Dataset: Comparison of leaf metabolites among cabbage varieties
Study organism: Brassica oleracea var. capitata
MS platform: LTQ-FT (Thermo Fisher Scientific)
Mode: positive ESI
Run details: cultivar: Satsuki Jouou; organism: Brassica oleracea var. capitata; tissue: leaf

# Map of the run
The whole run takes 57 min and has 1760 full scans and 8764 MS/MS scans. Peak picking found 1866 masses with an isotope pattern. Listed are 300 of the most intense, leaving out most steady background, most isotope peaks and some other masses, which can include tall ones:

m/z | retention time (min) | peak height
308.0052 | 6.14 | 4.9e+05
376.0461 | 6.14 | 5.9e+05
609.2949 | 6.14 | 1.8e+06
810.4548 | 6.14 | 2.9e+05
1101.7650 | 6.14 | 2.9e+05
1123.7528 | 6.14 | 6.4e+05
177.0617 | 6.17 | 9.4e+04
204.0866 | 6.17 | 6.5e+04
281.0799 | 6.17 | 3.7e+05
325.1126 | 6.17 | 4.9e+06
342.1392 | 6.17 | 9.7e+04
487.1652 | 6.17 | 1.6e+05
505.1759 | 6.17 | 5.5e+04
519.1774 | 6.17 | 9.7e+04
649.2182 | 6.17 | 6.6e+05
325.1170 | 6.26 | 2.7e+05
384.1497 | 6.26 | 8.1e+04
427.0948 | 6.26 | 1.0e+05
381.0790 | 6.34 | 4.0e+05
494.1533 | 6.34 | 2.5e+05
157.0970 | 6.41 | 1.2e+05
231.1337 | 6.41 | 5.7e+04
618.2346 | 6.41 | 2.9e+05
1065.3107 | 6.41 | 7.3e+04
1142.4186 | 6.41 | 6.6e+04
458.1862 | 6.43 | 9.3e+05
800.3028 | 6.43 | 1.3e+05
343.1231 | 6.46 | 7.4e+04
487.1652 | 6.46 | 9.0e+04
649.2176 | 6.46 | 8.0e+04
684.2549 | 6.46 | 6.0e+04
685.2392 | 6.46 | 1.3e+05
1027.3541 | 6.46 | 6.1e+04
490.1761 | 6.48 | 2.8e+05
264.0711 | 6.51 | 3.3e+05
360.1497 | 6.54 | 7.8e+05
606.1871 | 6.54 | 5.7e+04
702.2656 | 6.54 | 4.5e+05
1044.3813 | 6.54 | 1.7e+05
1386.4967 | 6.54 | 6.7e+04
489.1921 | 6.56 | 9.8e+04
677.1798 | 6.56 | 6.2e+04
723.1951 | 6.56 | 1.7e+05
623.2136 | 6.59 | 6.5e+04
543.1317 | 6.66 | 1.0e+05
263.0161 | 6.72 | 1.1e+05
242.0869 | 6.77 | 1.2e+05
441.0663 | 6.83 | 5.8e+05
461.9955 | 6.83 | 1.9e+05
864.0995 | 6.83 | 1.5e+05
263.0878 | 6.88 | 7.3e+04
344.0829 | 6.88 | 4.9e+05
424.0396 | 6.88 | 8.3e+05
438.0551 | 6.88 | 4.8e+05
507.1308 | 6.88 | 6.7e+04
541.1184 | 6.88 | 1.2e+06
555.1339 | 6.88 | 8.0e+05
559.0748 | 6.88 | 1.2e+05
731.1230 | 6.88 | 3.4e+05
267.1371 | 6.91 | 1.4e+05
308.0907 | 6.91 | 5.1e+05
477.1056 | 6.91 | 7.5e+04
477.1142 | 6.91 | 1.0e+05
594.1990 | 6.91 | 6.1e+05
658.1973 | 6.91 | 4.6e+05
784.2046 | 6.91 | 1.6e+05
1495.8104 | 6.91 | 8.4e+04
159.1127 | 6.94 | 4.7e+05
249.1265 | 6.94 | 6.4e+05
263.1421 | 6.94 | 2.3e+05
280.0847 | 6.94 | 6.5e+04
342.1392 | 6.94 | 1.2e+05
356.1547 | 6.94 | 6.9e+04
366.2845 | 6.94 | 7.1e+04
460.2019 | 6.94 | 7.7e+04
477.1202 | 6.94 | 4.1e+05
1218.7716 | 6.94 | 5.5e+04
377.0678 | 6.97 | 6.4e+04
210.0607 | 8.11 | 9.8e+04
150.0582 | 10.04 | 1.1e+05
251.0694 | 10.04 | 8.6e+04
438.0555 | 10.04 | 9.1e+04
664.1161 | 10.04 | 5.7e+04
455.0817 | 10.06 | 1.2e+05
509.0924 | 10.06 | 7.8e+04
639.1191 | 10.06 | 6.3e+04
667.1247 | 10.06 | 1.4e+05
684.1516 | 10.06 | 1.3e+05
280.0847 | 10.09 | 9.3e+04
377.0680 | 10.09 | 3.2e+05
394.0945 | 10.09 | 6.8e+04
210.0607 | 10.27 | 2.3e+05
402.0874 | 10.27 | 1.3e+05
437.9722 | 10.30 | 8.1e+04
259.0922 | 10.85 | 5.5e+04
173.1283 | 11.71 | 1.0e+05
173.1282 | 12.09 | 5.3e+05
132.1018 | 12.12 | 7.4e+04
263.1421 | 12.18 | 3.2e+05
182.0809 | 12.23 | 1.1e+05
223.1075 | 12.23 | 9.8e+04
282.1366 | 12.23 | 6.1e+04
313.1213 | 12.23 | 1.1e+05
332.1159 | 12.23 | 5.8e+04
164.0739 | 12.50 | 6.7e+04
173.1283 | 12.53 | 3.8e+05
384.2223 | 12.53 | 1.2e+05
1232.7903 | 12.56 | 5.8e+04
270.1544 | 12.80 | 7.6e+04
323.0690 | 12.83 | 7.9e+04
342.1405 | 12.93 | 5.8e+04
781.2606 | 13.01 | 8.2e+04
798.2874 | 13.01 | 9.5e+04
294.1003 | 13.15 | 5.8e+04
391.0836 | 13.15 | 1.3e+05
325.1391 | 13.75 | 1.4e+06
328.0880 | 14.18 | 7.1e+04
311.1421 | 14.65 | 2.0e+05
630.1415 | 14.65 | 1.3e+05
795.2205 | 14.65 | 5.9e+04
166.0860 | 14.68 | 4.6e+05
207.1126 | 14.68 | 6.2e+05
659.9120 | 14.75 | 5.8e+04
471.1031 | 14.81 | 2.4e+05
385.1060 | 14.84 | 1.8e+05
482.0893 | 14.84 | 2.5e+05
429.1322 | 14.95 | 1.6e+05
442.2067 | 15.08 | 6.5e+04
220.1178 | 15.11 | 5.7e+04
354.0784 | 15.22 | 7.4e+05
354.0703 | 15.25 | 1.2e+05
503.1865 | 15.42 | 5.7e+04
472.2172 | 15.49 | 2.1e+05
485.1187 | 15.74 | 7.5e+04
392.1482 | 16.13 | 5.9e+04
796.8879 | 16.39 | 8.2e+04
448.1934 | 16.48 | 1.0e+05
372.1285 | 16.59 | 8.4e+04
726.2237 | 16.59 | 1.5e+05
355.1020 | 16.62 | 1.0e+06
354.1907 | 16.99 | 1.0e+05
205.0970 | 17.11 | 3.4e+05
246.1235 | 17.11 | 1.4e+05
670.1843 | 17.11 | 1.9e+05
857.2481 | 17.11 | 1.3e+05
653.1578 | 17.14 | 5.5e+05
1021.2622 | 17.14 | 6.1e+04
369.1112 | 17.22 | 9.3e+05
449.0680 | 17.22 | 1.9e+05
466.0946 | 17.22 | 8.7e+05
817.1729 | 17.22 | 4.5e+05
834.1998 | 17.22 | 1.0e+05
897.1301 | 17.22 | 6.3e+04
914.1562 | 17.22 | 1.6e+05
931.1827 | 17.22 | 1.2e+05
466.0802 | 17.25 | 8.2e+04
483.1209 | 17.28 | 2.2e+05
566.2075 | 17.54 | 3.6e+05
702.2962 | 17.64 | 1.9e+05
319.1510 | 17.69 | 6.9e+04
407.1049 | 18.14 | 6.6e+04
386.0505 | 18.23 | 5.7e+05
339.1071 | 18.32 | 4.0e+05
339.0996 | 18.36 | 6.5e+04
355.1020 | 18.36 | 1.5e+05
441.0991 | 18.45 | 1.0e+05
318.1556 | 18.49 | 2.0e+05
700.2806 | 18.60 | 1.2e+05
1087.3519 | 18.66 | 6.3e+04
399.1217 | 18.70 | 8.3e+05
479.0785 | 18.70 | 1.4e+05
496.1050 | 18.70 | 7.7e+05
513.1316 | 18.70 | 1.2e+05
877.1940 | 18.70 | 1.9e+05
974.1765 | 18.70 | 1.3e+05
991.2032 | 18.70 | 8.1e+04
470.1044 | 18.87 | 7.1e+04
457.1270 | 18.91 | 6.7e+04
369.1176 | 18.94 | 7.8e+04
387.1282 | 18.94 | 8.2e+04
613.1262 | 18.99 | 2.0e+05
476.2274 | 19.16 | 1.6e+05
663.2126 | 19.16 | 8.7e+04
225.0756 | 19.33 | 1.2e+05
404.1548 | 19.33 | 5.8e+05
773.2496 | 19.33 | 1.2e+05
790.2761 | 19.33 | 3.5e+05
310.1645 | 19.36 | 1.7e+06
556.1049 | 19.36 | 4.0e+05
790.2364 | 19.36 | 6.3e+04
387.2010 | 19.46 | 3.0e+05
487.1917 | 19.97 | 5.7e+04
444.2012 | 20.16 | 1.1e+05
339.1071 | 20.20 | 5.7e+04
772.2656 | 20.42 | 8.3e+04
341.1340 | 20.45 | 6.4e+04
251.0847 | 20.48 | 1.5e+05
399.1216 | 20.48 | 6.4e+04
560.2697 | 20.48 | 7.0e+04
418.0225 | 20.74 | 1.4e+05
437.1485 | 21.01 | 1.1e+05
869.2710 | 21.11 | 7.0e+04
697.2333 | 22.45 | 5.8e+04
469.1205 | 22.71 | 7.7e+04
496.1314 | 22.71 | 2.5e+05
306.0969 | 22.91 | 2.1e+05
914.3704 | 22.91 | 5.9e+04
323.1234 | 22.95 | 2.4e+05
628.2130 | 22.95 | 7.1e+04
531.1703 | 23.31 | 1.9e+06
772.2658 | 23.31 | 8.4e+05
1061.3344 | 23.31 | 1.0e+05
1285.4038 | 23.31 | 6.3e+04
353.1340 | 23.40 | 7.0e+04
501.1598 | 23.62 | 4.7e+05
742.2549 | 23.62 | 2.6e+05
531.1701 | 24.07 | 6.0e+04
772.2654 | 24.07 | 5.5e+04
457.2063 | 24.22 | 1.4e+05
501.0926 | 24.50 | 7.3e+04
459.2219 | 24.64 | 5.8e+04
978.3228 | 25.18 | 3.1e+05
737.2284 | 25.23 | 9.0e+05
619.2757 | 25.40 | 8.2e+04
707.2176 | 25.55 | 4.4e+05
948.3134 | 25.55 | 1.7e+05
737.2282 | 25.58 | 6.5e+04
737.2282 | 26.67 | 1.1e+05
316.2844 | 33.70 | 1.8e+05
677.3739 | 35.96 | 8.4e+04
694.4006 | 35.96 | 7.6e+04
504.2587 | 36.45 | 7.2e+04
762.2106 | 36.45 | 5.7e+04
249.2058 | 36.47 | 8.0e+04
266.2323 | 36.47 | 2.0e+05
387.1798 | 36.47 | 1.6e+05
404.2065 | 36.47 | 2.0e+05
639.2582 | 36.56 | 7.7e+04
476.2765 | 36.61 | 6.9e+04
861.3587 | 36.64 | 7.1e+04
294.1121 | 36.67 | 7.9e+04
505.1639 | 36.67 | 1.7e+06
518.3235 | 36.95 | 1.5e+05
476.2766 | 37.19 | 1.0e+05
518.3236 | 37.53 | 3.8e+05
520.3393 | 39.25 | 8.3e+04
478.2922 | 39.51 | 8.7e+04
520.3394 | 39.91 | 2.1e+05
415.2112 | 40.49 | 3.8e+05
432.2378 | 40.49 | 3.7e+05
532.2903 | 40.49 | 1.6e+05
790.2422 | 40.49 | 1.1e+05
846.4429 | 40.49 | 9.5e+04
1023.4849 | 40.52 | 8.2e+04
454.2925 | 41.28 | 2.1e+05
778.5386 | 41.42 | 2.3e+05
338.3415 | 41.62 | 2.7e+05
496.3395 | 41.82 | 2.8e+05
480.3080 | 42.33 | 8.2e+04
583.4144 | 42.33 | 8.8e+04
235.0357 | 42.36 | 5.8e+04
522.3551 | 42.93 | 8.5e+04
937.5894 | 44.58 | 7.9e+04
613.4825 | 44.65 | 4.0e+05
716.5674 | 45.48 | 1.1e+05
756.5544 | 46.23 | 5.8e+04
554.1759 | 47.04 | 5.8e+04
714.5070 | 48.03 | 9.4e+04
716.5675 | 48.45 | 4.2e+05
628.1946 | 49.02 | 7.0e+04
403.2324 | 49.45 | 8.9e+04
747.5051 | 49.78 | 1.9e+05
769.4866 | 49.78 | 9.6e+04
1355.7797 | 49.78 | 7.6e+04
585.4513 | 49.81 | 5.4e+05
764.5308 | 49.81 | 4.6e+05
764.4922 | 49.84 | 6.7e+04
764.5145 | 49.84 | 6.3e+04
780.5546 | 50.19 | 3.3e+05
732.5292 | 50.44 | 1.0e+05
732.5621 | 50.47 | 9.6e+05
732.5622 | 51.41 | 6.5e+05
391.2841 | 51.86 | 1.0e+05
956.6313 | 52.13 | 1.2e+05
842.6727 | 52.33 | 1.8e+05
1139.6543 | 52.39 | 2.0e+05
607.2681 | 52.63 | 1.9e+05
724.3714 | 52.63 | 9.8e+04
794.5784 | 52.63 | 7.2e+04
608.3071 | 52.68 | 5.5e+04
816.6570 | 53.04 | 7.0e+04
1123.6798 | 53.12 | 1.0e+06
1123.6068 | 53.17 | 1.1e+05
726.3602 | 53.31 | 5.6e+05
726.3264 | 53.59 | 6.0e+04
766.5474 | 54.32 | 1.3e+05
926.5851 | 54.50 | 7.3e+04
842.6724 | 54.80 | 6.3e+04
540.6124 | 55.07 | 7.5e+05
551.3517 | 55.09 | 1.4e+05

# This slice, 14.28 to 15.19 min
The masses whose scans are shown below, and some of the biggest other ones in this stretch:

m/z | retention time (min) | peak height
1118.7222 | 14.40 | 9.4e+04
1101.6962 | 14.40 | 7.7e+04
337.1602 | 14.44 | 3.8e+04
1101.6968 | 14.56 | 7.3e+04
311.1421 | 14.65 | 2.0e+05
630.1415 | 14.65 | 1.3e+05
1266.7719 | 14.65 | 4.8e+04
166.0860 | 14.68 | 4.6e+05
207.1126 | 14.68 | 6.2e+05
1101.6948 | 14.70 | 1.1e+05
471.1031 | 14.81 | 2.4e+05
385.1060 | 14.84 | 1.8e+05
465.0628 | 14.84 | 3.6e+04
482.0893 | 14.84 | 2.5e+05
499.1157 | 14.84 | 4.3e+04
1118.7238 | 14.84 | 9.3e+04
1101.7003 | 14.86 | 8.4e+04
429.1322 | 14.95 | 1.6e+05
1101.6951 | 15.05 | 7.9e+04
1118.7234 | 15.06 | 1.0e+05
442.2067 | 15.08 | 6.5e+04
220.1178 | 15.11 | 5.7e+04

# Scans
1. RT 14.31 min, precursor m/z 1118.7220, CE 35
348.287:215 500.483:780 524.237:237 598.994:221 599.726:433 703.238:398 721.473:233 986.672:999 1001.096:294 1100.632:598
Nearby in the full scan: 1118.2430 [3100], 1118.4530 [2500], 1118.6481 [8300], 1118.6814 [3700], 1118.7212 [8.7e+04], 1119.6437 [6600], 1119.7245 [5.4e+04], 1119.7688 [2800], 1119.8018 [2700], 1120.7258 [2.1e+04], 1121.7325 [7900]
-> Tentative composition C60H96N9O11+. A better scan would help confirm this. Much of the strong signal is not assigned to this ion.

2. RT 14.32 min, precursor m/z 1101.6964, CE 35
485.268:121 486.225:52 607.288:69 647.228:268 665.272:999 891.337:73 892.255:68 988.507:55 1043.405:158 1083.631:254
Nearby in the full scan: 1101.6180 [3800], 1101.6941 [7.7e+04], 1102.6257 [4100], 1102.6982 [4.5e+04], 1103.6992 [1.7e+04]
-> Tentatively Aureobasidin A, CCC(C)C1NC(=O)C2CCCN2C(=O)C(Cc2ccccc2)N(C)C(=O)C(Cc2ccccc2)NC(=O)C(C(C)C)N(C)C(=O)C(C(C)CC)OC(=O)C(C(C)(C)O)N(C)C(=O)C(CC(C)C)NC(=O)C(C(C)C)N(C)C1=O or a related isomer (C60H92N8O11, [M+H]+). A better scan would help confirm this. Confidence 0.52.

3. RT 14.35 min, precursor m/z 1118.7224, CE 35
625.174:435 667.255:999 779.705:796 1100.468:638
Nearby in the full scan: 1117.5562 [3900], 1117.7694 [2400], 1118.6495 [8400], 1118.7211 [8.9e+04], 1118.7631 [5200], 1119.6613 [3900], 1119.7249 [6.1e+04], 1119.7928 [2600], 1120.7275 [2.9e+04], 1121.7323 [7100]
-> [M+NH4]+ of C60H92N8O11; probably Aureobasidin A, CCC(C)C1NC(=O)C2CCCN2C(=O)C(Cc2ccccc2)N(C)C(=O)C(Cc2ccccc2)NC(=O)C(C(C)C)N(C)C(=O)C(C(C)CC)OC(=O)C(C(C)(C)O)N(C)C(=O)C(CC(C)C)NC(=O)C(C(C)C)N(C)C1=O or a near isomer. A better scan would help confirm this. Confidence 0.74.
Fragment ions: 667.255: C33H39N4O11+

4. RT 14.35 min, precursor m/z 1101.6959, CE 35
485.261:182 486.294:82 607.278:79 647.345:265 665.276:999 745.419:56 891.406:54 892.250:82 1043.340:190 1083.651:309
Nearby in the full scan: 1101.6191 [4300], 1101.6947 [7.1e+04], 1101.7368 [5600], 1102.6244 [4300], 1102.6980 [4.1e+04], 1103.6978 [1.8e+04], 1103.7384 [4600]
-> Tentatively Aureobasidin A, CCC(C)C1NC(=O)C2CCCN2C(=O)C(Cc2ccccc2)N(C)C(=O)C(Cc2ccccc2)NC(=O)C(C(C)C)N(C)C(=O)C(C(C)CC)OC(=O)C(C(C)(C)O)N(C)C(=O)C(CC(C)C)NC(=O)C(C(C)C)N(C)C1=O or a related isomer (C60H92N8O11, [M+H]+). A better scan would help confirm this. Confidence 0.52.

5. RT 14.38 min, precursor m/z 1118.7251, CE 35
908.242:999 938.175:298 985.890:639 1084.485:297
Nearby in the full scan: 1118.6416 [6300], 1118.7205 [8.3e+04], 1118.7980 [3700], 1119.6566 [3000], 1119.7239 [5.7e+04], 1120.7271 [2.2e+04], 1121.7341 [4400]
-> Tentative composition C60H96N9O11+. A better scan would help confirm this. Much of the strong signal is not assigned to this ion.

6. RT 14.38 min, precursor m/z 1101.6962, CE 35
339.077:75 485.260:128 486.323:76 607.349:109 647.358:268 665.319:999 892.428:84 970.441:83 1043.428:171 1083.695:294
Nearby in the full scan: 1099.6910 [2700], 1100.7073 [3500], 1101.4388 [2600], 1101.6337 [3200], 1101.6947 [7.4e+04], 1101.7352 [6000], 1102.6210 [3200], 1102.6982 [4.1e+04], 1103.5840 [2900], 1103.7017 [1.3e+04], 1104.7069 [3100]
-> Tentatively Aureobasidin A, CCC(C)C1NC(=O)C2CCCN2C(=O)C(Cc2ccccc2)N(C)C(=O)C(Cc2ccccc2)NC(=O)C(C(C)C)N(C)C(=O)C(C(C)CC)OC(=O)C(C(C)(C)O)N(C)C(=O)C(CC(C)C)NC(=O)C(C(C)C)N(C)C1=O or a related isomer (C60H92N8O11, [M+H]+). A better scan would help confirm this. Confidence 0.52.
Fragment ions: 1083.695: C60H91N8O10+

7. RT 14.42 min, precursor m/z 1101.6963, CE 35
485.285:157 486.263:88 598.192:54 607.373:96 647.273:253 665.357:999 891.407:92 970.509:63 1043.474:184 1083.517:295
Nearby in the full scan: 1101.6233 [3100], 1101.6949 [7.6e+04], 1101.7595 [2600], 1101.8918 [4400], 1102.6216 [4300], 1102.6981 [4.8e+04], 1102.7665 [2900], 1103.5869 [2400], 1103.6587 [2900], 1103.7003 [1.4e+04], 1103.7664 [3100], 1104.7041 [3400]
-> Tentatively Aureobasidin A, CCC(C)C1NC(=O)C2CCCN2C(=O)C(Cc2ccccc2)N(C)C(=O)C(Cc2ccccc2)NC(=O)C(C(C)C)N(C)C(=O)C(C(C)CC)OC(=O)C(C(C)(C)O)N(C)C(=O)C(CC(C)C)NC(=O)C(C(C)C)N(C)C1=O or a related isomer (C60H92N8O11, [M+H]+). Confidence 0.56.

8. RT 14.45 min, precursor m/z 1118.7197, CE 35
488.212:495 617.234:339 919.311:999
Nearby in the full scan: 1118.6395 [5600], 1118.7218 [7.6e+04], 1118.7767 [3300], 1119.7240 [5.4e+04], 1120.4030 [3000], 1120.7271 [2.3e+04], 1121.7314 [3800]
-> Tentative composition C60H96N9O11+. A better scan would help confirm this.

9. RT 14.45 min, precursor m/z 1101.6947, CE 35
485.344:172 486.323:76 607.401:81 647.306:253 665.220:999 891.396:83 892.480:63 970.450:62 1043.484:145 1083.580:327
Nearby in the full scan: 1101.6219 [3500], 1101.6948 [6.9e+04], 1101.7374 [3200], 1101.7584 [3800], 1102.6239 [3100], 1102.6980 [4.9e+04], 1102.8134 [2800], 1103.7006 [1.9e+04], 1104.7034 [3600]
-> Tentative composition C60H93N8O11+. Confidence 0.66.
Fragment ions: 665.220: C31H33N6O11+; 892.480: C46H66N7O11+

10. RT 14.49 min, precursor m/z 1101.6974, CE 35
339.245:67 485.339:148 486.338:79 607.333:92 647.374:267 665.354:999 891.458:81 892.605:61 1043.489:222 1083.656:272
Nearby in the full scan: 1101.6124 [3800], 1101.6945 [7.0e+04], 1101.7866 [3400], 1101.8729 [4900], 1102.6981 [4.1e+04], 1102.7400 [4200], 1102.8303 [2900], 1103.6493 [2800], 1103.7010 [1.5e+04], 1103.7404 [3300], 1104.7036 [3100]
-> Tentatively Aureobasidin A, CCC(C)C1NC(=O)C2CCCN2C(=O)C(Cc2ccccc2)N(C)C(=O)C(Cc2ccccc2)NC(=O)C(C(C)C)N(C)C(=O)C(C(C)CC)OC(=O)C(C(C)(C)O)N(C)C(=O)C(CC(C)C)NC(=O)C(C(C)C)N(C)C1=O or a related isomer (C60H92N8O11, [M+H]+). A better scan would help confirm this. Confidence 0.52.
Fragment ions: 891.458: C45H63N8O11+

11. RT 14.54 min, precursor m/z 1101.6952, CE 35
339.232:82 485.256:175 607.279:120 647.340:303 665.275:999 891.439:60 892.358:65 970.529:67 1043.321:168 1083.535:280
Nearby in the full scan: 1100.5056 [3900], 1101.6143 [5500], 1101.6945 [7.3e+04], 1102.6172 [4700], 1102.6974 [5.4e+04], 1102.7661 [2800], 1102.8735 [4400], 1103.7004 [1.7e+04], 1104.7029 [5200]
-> Tentatively Aureobasidin A, CCC(C)C1NC(=O)C2CCCN2C(=O)C(Cc2ccccc2)N(C)C(=O)C(Cc2ccccc2)NC(=O)C(C(C)C)N(C)C(=O)C(C(C)CC)OC(=O)C(C(C)(C)O)N(C)C(=O)C(CC(C)C)NC(=O)C(C(C)C)N(C)C1=O or a related isomer (C60H92N8O11, [M+H]+). A better scan would help confirm this. Confidence 0.52.
Fragment ions: 665.275: C35H41N2O11+

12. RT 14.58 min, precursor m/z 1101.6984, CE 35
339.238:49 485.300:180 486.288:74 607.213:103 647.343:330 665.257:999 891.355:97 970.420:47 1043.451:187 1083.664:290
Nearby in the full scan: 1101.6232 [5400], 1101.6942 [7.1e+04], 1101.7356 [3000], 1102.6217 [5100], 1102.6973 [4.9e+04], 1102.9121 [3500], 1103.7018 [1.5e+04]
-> Tentative composition C60H93N8O11+. Confidence 0.66.
Possible structures for C60H92N8O11 [M+H]+ (probability): Aureobasidin A, CCC(C)C1NC(=O)C2CCCN2C(=O)C(Cc2ccccc2)N(C)C(=O)C(Cc2ccccc2)NC(=O)C(C(C)C)N(C)C(=O)C(C(C)CC)OC(=O)C(C(C)(C)O)N(C)C(=O)C(CC(C)C)NC(=O)C(C(C)C)N(C)C1=O (0.24); not listed (0.76)
Fragment ions: 665.257: C32H37N6O10+

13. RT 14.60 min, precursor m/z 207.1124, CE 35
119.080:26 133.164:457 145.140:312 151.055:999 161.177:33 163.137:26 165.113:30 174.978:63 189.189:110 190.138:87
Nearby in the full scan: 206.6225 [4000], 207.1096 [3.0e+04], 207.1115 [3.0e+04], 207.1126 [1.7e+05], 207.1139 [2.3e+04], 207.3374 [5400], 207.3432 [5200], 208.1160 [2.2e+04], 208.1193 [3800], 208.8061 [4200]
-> Tentative composition C11H15N2O2+. Another ion of the same compound would help confirm this. Much of the strong signal is not assigned to this ion.

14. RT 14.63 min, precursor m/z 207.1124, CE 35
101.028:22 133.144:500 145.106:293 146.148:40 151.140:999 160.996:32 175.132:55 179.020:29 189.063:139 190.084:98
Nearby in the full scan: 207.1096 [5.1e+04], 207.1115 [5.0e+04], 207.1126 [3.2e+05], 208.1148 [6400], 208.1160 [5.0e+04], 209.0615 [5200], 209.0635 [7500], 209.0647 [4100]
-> Tentative composition C11H15N2O2+. Another ion of the same compound would help confirm this. Much of the strong signal is not assigned to this ion.

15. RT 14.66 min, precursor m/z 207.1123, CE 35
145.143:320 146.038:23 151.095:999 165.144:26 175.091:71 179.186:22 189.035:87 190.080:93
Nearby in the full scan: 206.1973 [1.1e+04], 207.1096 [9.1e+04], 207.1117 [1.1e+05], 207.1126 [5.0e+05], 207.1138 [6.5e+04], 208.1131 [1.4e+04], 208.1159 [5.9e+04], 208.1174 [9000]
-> Tentative composition C11H15N2O2+. Another ion of the same compound would help confirm this. Much of the strong signal is not assigned to this ion.

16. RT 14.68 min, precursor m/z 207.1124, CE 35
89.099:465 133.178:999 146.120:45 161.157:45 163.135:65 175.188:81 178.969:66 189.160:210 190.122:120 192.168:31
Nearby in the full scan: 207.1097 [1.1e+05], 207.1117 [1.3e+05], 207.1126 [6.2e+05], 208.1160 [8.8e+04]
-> Tentative composition C11H15N2O2+. Another ion of the same compound would help confirm this. Much of the strong signal is not assigned to this ion.

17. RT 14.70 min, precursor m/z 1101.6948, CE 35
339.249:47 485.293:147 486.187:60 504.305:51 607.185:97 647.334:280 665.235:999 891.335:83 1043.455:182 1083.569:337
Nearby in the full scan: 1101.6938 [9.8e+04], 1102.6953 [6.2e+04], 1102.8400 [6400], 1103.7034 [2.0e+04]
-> Tentatively Aureobasidin A, CCC(C)C1NC(=O)C2CCCN2C(=O)C(Cc2ccccc2)N(C)C(=O)C(Cc2ccccc2)NC(=O)C(C(C)C)N(C)C(=O)C(C(C)CC)OC(=O)C(C(C)(C)O)N(C)C(=O)C(CC(C)C)NC(=O)C(C(C)C)N(C)C1=O or a related isomer (C60H92N8O11, [M+H]+). Confidence 0.56.
Fragment ions: 607.185: C27H27N8O9+; 665.235: C30H33N8O10+

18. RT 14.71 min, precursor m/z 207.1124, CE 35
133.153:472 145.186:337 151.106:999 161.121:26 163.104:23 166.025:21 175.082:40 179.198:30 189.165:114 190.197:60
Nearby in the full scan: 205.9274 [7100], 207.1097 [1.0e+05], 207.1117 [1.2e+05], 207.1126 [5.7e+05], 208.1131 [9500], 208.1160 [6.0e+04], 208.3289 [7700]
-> Tentative composition C11H15N2O2+. Another ion of the same compound would help confirm this. Much of the strong signal is not assigned to this ion.

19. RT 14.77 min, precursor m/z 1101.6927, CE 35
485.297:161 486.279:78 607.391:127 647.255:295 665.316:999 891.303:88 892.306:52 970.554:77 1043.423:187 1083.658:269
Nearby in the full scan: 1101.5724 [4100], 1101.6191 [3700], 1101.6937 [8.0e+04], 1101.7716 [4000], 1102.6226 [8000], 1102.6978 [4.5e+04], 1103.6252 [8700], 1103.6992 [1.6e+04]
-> Tentatively Aureobasidin A, CCC(C)C1NC(=O)C2CCCN2C(=O)C(Cc2ccccc2)N(C)C(=O)C(Cc2ccccc2)NC(=O)C(C(C)C)N(C)C(=O)C(C(C)CC)OC(=O)C(C(C)(C)O)N(C)C(=O)C(CC(C)C)NC(=O)C(C(C)C)N(C)C1=O or a related isomer (C60H92N8O11, [M+H]+). A better scan would help confirm this. Confidence 0.52.
Fragment ions: 970.554: C54H76N5O11+

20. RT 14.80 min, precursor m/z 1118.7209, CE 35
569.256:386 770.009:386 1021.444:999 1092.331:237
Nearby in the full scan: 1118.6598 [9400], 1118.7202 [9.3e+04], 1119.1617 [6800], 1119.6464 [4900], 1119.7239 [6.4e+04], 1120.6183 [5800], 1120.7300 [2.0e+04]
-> Tentative composition C60H96N9O11+. Another ion of the same compound would help confirm this. Much of the strong signal is not assigned to this ion.

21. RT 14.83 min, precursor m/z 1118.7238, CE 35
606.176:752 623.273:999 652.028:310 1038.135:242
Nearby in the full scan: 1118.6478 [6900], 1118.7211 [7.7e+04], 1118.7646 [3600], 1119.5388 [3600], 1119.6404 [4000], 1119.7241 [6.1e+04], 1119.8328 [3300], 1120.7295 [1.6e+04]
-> Tentative composition C60H96N9O11+. Another ion of the same compound would help confirm this. Much of the strong signal is not assigned to this ion.

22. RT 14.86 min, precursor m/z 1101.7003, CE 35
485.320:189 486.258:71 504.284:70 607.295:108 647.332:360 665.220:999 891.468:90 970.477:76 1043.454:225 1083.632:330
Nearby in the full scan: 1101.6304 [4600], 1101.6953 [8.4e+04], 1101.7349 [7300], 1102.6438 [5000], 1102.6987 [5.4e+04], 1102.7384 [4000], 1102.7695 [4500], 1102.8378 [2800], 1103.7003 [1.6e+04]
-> Tentatively Aureobasidin A, CCC(C)C1NC(=O)C2CCCN2C(=O)C(Cc2ccccc2)N(C)C(=O)C(Cc2ccccc2)NC(=O)C(C(C)C)N(C)C(=O)C(C(C)CC)OC(=O)C(C(C)(C)O)N(C)C(=O)C(CC(C)C)NC(=O)C(C(C)C)N(C)C1=O or a related isomer (C60H92N8O11, [M+H]+). Confidence 0.56.
Fragment ions: 665.220: C31H33N6O11+; 891.468: C45H63N8O11+

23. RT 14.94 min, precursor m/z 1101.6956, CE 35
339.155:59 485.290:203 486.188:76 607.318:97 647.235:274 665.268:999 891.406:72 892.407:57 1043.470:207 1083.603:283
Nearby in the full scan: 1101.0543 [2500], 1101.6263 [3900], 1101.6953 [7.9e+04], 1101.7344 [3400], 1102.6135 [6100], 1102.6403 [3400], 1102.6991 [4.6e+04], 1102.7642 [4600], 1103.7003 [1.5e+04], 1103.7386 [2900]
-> Tentatively Aureobasidin A, CCC(C)C1NC(=O)C2CCCN2C(=O)C(Cc2ccccc2)N(C)C(=O)C(Cc2ccccc2)NC(=O)C(C(C)C)N(C)C(=O)C(C(C)CC)OC(=O)C(C(C)(C)O)N(C)C(=O)C(CC(C)C)NC(=O)C(C(C)C)N(C)C1=O or a related isomer (C60H92N8O11, [M+H]+). A better scan would help confirm this. Confidence 0.52.
Fragment ions: 647.235: C33H35N4O10+

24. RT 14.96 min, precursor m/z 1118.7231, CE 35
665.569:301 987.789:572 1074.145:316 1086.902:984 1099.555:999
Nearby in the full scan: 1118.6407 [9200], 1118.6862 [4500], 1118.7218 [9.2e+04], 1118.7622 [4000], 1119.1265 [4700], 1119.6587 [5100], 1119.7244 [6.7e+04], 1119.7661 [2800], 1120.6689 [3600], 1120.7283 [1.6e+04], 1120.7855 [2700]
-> Tentative composition C60H96N9O11+. Another ion of the same compound would help confirm this. Much of the strong signal is not assigned to this ion.

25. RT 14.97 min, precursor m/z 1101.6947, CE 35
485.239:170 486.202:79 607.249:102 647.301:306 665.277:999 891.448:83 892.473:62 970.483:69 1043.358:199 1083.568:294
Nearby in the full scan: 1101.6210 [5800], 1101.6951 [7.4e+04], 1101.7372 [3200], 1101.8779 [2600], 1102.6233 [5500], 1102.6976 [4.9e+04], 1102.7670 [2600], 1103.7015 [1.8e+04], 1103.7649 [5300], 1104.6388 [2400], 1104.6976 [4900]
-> Tentatively Aureobasidin A, CCC(C)C1NC(=O)C2CCCN2C(=O)C(Cc2ccccc2)N(C)C(=O)C(Cc2ccccc2)NC(=O)C(C(C)C)N(C)C(=O)C(C(C)CC)OC(=O)C(C(C)(C)O)N(C)C(=O)C(CC(C)C)NC(=O)C(C(C)C)N(C)C1=O or a related isomer (C60H92N8O11, [M+H]+). A better scan would help confirm this. Confidence 0.52.
Fragment ions: 892.473: C46H66N7O11+

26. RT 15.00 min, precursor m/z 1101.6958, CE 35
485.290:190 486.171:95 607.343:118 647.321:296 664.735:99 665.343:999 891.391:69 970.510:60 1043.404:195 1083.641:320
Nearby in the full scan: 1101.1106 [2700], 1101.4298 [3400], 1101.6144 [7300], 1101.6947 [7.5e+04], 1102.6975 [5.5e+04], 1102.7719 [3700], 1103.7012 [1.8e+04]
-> Tentatively Aureobasidin A, CCC(C)C1NC(=O)C2CCCN2C(=O)C(Cc2ccccc2)N(C)C(=O)C(Cc2ccccc2)NC(=O)C(C(C)C)N(C)C(=O)C(C(C)CC)OC(=O)C(C(C)(C)O)N(C)C(=O)C(CC(C)C)NC(=O)C(C(C)C)N(C)C1=O or a related isomer (C60H92N8O11, [M+H]+). Confidence 0.56.

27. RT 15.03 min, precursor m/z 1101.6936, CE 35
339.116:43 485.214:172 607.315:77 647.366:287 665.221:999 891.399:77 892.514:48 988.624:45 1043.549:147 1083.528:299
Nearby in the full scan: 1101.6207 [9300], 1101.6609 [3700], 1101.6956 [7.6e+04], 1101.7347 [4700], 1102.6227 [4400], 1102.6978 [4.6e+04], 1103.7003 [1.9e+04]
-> Tentatively Aureobasidin A, CCC(C)C1NC(=O)C2CCCN2C(=O)C(Cc2ccccc2)N(C)C(=O)C(Cc2ccccc2)NC(=O)C(C(C)C)N(C)C(=O)C(C(C)CC)OC(=O)C(C(C)(C)O)N(C)C(=O)C(CC(C)C)NC(=O)C(C(C)C)N(C)C1=O or a related isomer (C60H92N8O11, [M+H]+). A better scan would help confirm this. Confidence 0.52.
Fragment ions: 665.221: C31H33N6O11+

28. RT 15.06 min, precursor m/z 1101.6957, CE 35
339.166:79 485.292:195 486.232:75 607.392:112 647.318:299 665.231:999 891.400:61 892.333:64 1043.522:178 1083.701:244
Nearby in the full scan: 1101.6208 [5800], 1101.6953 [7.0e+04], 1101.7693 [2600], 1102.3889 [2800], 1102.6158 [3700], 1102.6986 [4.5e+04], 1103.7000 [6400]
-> Tentatively Aureobasidin A, CCC(C)C1NC(=O)C2CCCN2C(=O)C(Cc2ccccc2)N(C)C(=O)C(Cc2ccccc2)NC(=O)C(C(C)C)N(C)C(=O)C(C(C)CC)OC(=O)C(C(C)(C)O)N(C)C(=O)C(CC(C)C)NC(=O)C(C(C)C)N(C)C1=O or a related isomer (C60H92N8O11, [M+H]+). A better scan would help confirm this. Confidence 0.52.
Fragment ions: 665.231: C30H33N8O10+

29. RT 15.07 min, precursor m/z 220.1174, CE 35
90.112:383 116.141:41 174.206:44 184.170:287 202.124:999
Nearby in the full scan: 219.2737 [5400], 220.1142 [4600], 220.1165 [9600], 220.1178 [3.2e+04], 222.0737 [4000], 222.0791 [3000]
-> Composition C9H18NO5+; not identified further. A better scan would help confirm this. Much of the strong signal is not assigned to this ion.

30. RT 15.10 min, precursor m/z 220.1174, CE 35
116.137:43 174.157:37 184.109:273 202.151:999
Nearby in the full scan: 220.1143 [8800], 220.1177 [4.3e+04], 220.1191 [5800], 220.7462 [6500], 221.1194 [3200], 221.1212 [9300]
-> Composition C9H18NO5+; not identified further. A better scan would help confirm this. Much of the strong signal is not assigned to this ion.

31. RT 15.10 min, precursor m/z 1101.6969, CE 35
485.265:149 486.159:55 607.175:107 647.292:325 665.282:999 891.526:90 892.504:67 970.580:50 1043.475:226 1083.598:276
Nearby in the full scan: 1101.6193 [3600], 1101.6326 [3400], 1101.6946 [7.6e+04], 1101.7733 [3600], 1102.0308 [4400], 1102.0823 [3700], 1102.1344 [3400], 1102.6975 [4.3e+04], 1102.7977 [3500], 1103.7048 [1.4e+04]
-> Tentatively Aureobasidin A, CCC(C)C1NC(=O)C2CCCN2C(=O)C(Cc2ccccc2)N(C)C(=O)C(Cc2ccccc2)NC(=O)C(C(C)C)N(C)C(=O)C(C(C)CC)OC(=O)C(C(C)(C)O)N(C)C(=O)C(CC(C)C)NC(=O)C(C(C)C)N(C)C1=O or a related isomer (C60H92N8O11, [M+H]+). A better scan would help confirm this. Confidence 0.52.
Fragment ions: 607.175: C28H27N6O10+; 665.282: C34H41N4O10+; 892.504: C48H70N5O11+

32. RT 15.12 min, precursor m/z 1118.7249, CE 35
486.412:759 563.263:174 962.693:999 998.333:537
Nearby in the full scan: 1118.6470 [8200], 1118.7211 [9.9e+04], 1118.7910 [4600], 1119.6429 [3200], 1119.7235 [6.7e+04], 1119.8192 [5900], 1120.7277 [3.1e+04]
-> Tentative composition C60H96N9O11+. Another ion of the same compound would help confirm this. Confidence 0.70.

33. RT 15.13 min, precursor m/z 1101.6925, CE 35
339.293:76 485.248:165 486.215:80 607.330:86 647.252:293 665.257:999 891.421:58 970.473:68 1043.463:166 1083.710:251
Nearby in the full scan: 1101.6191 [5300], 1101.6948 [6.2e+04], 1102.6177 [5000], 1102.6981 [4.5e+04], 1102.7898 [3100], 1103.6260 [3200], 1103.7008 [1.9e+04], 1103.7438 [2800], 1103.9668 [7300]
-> Tentatively Aureobasidin A, CCC(C)C1NC(=O)C2CCCN2C(=O)C(Cc2ccccc2)N(C)C(=O)C(Cc2ccccc2)NC(=O)C(C(C)C)N(C)C(=O)C(C(C)CC)OC(=O)C(C(C)(C)O)N(C)C(=O)C(CC(C)C)NC(=O)C(C(C)C)N(C)C1=O or a related isomer (C60H92N8O11, [M+H]+). Confidence 0.62.
Fragment ions: 665.257: C32H37N6O10+

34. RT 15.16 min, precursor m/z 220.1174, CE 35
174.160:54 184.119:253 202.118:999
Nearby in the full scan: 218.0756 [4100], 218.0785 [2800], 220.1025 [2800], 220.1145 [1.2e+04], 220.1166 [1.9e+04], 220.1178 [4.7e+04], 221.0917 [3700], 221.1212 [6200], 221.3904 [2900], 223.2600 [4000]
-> Composition C9H18NO5+; not identified further. A better scan would help confirm this. Much of the strong signal is not assigned to this ion.

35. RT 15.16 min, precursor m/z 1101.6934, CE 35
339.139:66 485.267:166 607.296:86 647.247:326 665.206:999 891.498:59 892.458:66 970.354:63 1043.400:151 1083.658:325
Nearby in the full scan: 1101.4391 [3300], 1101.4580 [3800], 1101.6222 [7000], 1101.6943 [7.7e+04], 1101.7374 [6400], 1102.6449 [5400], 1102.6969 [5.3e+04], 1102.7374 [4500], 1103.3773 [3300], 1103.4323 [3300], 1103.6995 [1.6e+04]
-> Tentatively Aureobasidin A, CCC(C)C1NC(=O)C2CCCN2C(=O)C(Cc2ccccc2)N(C)C(=O)C(Cc2ccccc2)NC(=O)C(C(C)C)N(C)C(=O)C(C(C)CC)OC(=O)C(C(C)(C)O)N(C)C(=O)C(CC(C)C)NC(=O)C(C(C)C)N(C)C1=O or a related isomer (C60H92N8O11, [M+H]+). A better scan would help confirm this. Confidence 0.53.
Fragment ions: 891.498: C46H67N8O10+

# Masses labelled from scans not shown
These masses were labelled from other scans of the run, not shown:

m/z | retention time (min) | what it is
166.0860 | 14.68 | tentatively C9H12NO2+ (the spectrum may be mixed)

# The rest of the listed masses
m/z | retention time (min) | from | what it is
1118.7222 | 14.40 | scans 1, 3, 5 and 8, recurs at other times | likely Aureobasidin A or an isomer, C60H92N8O11 [M+NH4]+ (perhaps background, or a peak's tail)
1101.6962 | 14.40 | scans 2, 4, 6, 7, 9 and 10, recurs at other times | tentatively Aureobasidin A or an isomer, C60H92N8O11 [M+H]+ (perhaps background, or a peak's tail)
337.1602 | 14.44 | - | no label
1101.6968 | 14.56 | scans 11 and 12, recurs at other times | tentatively Aureobasidin A or an isomer, C60H92N8O11 [M+H]+ (perhaps background, or a peak's tail)
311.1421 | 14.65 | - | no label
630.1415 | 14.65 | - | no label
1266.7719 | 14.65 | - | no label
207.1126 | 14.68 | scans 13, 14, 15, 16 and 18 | tentatively C11H15N2O2+ (the spectrum may be mixed)
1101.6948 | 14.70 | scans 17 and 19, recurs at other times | tentatively Aureobasidin A or an isomer, C60H92N8O11 [M+H]+ (perhaps background, or a peak's tail)
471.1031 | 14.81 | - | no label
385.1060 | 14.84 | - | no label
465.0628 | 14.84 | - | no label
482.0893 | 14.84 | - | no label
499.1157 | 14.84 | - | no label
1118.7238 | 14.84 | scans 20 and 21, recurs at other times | tentatively C60H96N9O11+ (the spectrum may be mixed) (perhaps background, or a peak's tail)
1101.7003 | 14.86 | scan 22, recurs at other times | tentatively Aureobasidin A or an isomer, C60H92N8O11 [M+H]+ (perhaps background, or a peak's tail)
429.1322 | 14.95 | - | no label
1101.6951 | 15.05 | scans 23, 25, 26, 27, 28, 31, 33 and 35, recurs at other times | tentatively Aureobasidin A or an isomer, C60H92N8O11 [M+H]+ (perhaps background, or a peak's tail)
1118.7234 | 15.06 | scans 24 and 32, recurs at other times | tentatively C60H96N9O11+ (the spectrum may be mixed) (perhaps background, or a peak's tail)
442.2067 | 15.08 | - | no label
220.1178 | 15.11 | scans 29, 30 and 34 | probably C9H18NO5+ (the spectrum may be mixed)